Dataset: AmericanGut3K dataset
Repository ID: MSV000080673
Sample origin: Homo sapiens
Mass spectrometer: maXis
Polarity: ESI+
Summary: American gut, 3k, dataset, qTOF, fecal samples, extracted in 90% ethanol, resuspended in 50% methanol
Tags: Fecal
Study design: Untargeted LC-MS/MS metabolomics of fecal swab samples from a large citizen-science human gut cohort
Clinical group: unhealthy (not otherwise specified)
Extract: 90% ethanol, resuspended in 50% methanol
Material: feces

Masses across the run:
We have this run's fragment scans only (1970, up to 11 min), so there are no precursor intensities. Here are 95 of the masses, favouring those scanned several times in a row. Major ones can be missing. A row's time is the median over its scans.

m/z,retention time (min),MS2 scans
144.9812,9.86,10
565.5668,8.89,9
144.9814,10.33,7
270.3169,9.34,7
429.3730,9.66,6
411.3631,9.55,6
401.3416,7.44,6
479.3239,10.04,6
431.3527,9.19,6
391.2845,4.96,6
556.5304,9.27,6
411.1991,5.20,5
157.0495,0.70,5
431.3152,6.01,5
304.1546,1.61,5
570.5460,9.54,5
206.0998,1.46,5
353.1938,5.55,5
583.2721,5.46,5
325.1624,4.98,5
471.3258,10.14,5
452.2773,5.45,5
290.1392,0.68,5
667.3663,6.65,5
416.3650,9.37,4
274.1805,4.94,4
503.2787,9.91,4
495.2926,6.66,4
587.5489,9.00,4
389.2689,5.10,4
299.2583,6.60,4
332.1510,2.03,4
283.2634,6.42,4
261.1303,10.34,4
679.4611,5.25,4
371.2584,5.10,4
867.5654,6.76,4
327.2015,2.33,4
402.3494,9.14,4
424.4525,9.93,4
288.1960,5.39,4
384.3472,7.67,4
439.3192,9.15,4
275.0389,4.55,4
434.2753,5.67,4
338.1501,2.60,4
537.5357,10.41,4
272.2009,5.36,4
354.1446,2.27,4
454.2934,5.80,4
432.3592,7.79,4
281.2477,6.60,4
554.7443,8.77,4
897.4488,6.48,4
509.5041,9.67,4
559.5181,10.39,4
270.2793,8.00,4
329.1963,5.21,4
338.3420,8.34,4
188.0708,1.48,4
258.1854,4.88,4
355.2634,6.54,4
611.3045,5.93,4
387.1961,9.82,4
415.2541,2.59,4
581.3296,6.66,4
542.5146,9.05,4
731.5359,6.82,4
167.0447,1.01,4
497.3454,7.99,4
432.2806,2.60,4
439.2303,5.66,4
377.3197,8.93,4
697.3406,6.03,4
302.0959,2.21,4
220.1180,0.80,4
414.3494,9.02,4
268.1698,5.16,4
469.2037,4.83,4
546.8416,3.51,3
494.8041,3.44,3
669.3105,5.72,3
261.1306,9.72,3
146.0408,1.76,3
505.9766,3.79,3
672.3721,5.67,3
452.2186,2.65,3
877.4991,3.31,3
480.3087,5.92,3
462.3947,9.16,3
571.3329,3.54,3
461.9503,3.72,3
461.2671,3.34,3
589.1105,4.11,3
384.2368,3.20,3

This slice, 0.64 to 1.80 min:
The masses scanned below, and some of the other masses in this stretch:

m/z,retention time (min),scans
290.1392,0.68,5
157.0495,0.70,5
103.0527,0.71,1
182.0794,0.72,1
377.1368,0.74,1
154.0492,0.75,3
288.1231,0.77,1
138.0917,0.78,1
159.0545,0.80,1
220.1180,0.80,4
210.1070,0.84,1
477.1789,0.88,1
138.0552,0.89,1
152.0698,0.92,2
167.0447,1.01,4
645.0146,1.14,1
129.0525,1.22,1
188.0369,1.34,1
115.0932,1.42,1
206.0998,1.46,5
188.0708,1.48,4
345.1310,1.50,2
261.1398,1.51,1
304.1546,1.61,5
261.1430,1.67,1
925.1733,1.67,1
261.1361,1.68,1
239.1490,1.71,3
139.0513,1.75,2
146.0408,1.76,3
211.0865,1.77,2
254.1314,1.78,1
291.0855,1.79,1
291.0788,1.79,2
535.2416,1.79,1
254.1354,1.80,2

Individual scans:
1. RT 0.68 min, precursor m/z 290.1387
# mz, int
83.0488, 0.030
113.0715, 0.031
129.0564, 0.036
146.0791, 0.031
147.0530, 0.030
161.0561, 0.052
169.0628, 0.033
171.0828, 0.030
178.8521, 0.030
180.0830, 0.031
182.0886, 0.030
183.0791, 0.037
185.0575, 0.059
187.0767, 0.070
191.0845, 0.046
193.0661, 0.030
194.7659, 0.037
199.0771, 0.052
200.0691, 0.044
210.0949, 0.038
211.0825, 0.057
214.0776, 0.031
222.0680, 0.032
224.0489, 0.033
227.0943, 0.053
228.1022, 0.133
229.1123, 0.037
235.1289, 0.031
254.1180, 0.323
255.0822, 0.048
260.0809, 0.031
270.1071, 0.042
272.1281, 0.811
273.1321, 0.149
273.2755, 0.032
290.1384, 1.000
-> The ion is C16H20NO4+.
Candidates for C16H19NO4 [M+H]+, with the chance of each: Dihydrolycorine, OC1CC2CCN3Cc4cc5c(cc4C(C1O)C23)OCO5: 7%; OC1CCC2N3CCC2(c2cc4c(cc2C3)OCO4)C1O: 4%; not listed: 89%
Annotated peaks: 290.1384 = C16H20NO4+ precursor; 272.1281 = C16H18NO3+; 200.0691 = C12H10NO2+; 191.0845 = C15H11+; 183.0791 = C13H11O+

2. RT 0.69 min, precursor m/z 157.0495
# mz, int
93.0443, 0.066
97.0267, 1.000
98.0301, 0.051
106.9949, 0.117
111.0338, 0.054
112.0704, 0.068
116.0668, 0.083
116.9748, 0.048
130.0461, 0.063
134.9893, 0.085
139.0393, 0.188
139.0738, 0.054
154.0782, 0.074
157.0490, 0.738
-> Best ion formula, uncertain: C7H9O4+. This scan alone may not settle the call. Much of the strong signal is not assigned to this ion.

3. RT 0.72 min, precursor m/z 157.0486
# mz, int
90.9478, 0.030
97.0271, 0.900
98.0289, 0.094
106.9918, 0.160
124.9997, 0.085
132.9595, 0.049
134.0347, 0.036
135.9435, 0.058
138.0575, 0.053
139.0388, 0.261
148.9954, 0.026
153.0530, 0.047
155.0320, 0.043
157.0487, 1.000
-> Precursor loses C2H4O2 to 97.0271. Low-mass fragments fit 139.0388 C7H7O3+.

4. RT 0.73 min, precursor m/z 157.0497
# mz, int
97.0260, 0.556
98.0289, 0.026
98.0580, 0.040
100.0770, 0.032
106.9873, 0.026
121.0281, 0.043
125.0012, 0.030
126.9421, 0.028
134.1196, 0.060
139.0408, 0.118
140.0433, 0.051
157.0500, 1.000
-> Best ion formula, uncertain: C7H9O4+. This scan alone may not settle the call.

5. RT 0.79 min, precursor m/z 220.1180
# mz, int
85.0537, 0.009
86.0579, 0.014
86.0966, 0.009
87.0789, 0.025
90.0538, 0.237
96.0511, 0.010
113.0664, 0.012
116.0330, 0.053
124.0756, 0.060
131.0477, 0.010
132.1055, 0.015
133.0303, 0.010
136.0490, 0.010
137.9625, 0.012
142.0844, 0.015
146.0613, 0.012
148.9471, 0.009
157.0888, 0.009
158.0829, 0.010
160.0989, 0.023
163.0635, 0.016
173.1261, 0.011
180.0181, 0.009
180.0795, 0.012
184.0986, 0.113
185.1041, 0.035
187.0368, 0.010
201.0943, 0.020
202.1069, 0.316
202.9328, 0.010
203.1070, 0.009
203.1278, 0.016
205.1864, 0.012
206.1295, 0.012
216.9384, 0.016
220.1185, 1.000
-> [M+H]+ of C9H17NO5, probably pantothenic acid, CC(C)(CO)C(O)C(=O)NCCC(=O)O. Likely class: Organooxygen compounds. This scan alone may not settle the call.
Candidates for C9H17NO5 [M+H]+, with the chance of each: pantothenic acid, CC(C)(CO)C(O)C(=O)NCCC(=O)O: 86%; not listed: 14%
Annotated peaks: 220.1185 = C9H18NO5+ precursor; 202.1069 = C9H16NO4+; 124.0756 = C7H10NO+; 116.0330 = C4H6NO3+ (*C(=O)NCCC(=O)O); 90.0538 = C3H8NO2+

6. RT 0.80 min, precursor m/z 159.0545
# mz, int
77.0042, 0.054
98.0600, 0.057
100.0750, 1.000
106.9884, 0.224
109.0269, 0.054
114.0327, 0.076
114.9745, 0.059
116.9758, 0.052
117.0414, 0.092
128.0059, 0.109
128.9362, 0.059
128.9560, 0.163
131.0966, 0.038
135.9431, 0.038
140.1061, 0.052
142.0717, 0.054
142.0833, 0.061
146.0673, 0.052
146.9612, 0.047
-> Low-mass fragments fit 98.0600 C5H8NO+.

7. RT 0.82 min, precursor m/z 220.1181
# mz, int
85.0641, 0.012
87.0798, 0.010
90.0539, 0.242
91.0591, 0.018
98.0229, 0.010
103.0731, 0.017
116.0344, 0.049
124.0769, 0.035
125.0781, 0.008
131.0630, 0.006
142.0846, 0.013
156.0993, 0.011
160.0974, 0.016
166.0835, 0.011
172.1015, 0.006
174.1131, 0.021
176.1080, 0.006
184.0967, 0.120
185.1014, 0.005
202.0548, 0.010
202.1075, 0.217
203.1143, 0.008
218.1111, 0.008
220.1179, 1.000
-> [M+H]+ of C9H17NO5, probably pantothenic acid, CC(C)(CO)C(O)C(=O)NCCC(=O)O.
Candidates for C9H17NO5 [M+H]+, with the chance of each: pantothenic acid, CC(C)(CO)C(O)C(=O)NCCC(=O)O: 83%; not listed: 17%
Annotated peaks: 202.1075 = C9H16NO4+; 184.0967 = C9H14NO3+; 116.0344 = C4H6NO3+ (*C(=O)NCCC(=O)O); 98.0229 = C4H4NO2+; 90.0539 = C3H8NO2+; 87.0798 = C5H11O+; 85.0641 = C5H9O+

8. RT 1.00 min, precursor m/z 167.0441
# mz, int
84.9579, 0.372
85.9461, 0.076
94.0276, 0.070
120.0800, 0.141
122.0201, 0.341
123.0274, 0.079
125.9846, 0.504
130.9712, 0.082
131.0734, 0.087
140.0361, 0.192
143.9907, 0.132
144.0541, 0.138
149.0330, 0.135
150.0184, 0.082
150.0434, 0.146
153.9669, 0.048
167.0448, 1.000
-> Precursor loses H2O to 149.0330.

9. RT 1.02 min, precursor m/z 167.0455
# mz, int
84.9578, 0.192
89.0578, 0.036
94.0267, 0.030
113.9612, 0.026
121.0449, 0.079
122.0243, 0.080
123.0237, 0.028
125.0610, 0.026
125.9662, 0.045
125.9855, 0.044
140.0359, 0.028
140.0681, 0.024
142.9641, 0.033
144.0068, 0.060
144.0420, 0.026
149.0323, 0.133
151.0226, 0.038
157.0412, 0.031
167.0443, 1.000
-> The ion is C7H7N2O3+. This scan alone may not settle the call.

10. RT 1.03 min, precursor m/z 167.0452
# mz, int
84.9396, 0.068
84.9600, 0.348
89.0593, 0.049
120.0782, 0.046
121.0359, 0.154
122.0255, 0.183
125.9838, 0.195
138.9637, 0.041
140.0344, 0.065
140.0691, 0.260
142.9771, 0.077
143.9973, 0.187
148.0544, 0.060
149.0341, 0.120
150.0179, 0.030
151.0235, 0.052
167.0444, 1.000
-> The ion is C7H7N2O3+. This scan alone may not settle the call.

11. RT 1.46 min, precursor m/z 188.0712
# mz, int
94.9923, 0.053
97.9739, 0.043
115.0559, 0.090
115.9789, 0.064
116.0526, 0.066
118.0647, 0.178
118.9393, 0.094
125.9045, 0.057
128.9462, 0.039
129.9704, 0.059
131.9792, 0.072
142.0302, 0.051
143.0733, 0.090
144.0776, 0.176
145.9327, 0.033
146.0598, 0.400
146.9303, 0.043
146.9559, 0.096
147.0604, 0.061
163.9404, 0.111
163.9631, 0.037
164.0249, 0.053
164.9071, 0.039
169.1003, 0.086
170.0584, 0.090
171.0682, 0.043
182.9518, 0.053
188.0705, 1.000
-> Best ion formula, uncertain: C11H10NO2+.

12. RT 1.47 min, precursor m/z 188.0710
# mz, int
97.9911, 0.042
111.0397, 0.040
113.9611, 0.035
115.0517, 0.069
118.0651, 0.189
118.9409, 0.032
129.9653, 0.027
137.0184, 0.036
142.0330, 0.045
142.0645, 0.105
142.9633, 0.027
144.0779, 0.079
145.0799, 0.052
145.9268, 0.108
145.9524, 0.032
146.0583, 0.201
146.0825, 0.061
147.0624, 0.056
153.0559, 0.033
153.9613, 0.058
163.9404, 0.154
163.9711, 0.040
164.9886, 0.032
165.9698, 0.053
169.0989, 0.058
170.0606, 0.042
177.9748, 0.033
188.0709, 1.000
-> Best ion formula, uncertain: C11H10NO2+.

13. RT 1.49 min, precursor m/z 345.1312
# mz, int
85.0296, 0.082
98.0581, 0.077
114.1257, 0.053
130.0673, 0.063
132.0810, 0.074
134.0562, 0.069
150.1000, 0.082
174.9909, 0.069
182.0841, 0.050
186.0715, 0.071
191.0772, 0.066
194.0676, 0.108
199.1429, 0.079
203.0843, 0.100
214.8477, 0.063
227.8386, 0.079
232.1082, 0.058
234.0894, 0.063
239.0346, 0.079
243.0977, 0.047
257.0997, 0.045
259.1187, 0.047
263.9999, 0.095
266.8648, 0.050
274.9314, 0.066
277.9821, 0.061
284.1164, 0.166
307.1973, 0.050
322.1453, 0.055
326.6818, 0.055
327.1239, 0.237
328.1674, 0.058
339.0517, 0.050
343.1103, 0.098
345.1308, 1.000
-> Best ion formula, uncertain: C17H22NaO6+.

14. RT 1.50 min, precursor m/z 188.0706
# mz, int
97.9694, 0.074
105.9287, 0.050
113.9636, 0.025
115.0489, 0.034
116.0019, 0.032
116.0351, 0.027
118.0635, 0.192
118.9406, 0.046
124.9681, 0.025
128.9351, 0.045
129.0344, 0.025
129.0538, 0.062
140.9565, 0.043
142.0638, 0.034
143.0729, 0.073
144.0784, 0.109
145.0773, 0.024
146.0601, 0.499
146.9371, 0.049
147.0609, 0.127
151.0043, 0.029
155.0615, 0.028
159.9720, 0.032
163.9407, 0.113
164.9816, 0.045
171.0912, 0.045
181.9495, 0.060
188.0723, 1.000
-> Precursor loses C2H2O to 146.0601.

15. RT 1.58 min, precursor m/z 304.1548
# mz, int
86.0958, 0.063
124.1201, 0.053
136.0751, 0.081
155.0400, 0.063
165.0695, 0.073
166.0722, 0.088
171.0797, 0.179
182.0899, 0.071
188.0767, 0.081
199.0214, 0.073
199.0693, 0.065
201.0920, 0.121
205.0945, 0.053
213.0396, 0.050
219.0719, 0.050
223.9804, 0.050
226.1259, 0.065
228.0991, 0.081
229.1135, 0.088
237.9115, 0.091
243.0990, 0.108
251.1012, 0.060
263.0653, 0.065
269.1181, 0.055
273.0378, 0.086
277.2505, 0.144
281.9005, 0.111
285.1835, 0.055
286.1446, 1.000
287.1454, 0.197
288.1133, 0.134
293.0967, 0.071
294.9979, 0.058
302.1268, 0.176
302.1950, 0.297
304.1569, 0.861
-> Low-mass fragments fit 136.0751 C8H10NO+, 86.0958 C5H12N+.

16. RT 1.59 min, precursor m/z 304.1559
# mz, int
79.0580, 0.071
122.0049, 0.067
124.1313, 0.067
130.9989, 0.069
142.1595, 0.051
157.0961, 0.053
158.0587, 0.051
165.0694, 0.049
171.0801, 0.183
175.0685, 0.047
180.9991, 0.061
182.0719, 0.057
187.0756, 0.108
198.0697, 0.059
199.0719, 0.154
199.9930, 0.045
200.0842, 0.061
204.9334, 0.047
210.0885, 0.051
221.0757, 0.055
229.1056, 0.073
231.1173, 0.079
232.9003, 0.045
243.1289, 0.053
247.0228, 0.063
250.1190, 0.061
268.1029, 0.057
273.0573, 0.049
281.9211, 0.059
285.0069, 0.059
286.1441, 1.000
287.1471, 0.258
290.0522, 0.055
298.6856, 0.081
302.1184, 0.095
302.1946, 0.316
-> Precursor loses H2O to 286.1441.

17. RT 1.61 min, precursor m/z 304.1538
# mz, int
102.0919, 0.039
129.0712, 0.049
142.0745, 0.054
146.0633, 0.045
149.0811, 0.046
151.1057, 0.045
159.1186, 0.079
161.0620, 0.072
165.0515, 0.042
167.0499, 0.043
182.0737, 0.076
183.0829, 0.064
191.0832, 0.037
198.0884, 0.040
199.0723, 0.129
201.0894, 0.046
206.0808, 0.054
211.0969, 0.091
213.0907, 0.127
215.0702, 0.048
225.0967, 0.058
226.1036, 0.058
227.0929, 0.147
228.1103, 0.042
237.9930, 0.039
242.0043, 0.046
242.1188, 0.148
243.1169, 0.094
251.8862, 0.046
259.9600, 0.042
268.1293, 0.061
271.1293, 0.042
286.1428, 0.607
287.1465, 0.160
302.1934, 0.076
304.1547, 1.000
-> Best ion formula, uncertain: C17H22NO4+.

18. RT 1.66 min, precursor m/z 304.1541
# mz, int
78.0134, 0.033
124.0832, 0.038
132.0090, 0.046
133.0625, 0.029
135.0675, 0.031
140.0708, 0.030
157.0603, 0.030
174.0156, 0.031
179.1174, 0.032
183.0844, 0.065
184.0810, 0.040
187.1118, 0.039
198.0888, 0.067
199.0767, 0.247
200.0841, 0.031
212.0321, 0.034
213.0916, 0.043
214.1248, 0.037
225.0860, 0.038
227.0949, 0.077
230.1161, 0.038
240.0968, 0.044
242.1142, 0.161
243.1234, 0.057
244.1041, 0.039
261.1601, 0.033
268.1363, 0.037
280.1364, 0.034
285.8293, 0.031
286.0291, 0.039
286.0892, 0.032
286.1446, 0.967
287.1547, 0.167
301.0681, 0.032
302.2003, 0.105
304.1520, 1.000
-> Best ion formula, uncertain: C17H22NO4+.

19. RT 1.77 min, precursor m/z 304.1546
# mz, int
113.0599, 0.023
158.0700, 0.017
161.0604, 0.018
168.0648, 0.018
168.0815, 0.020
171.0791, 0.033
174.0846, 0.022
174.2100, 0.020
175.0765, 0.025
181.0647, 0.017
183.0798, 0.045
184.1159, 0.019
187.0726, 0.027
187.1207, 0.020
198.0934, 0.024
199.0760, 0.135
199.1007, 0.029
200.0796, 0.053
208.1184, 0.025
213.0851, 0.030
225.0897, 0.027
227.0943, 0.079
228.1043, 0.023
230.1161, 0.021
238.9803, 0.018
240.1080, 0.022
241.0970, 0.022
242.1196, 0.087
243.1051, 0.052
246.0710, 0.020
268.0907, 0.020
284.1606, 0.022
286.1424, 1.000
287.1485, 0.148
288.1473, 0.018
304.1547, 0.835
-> C17H22NO4+; most likely C17H21NO4 as [M+H]+. No structure assigned. This scan alone may not settle the call.
Candidates for C17H21NO4 [M+H]+, with the chance of each: Hydromorphinol, CN1CCC23c4c5ccc(O)c4OC2C(O)CCC3(O)C1C5: 37%; CNC1Cc2ccc(OC)c3c2C2(C)C(O3)C(=O)CCC12O: 4%; nor-6-Oxycodol, COc1ccc2c3c1OC1C(O)CCC4(O)C(C2)NCCC314: 3%; not listed: 56%
Annotated peaks: 304.1547 = C17H22NO4+ precursor; 286.1424 = C17H20NO3+; 183.0798 = C13H11O+

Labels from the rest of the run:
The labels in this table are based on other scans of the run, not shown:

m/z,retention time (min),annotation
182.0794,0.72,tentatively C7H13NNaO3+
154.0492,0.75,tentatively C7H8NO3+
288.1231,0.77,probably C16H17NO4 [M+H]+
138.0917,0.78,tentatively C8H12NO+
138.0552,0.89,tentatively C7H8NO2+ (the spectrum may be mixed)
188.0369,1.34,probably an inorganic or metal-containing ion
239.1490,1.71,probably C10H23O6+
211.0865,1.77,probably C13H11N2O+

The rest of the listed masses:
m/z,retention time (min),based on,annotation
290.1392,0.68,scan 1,C16H20NO4+
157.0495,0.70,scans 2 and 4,tentatively C7H9O4+ (the spectrum may be mixed)
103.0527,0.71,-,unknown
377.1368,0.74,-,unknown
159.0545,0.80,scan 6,unknown
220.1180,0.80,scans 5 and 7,"likely pantothenic acid, C9H17NO5 [M+H]+"
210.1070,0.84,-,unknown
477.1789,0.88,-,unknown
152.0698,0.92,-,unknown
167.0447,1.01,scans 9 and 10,probably C7H7N2O3+
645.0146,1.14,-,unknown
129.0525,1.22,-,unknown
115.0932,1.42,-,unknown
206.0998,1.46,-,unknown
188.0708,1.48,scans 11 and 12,tentatively C11H10NO2+
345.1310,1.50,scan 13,tentatively C17H22NaO6+
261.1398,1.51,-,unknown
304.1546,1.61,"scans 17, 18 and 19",probably C17H21NO4 [M+H]+
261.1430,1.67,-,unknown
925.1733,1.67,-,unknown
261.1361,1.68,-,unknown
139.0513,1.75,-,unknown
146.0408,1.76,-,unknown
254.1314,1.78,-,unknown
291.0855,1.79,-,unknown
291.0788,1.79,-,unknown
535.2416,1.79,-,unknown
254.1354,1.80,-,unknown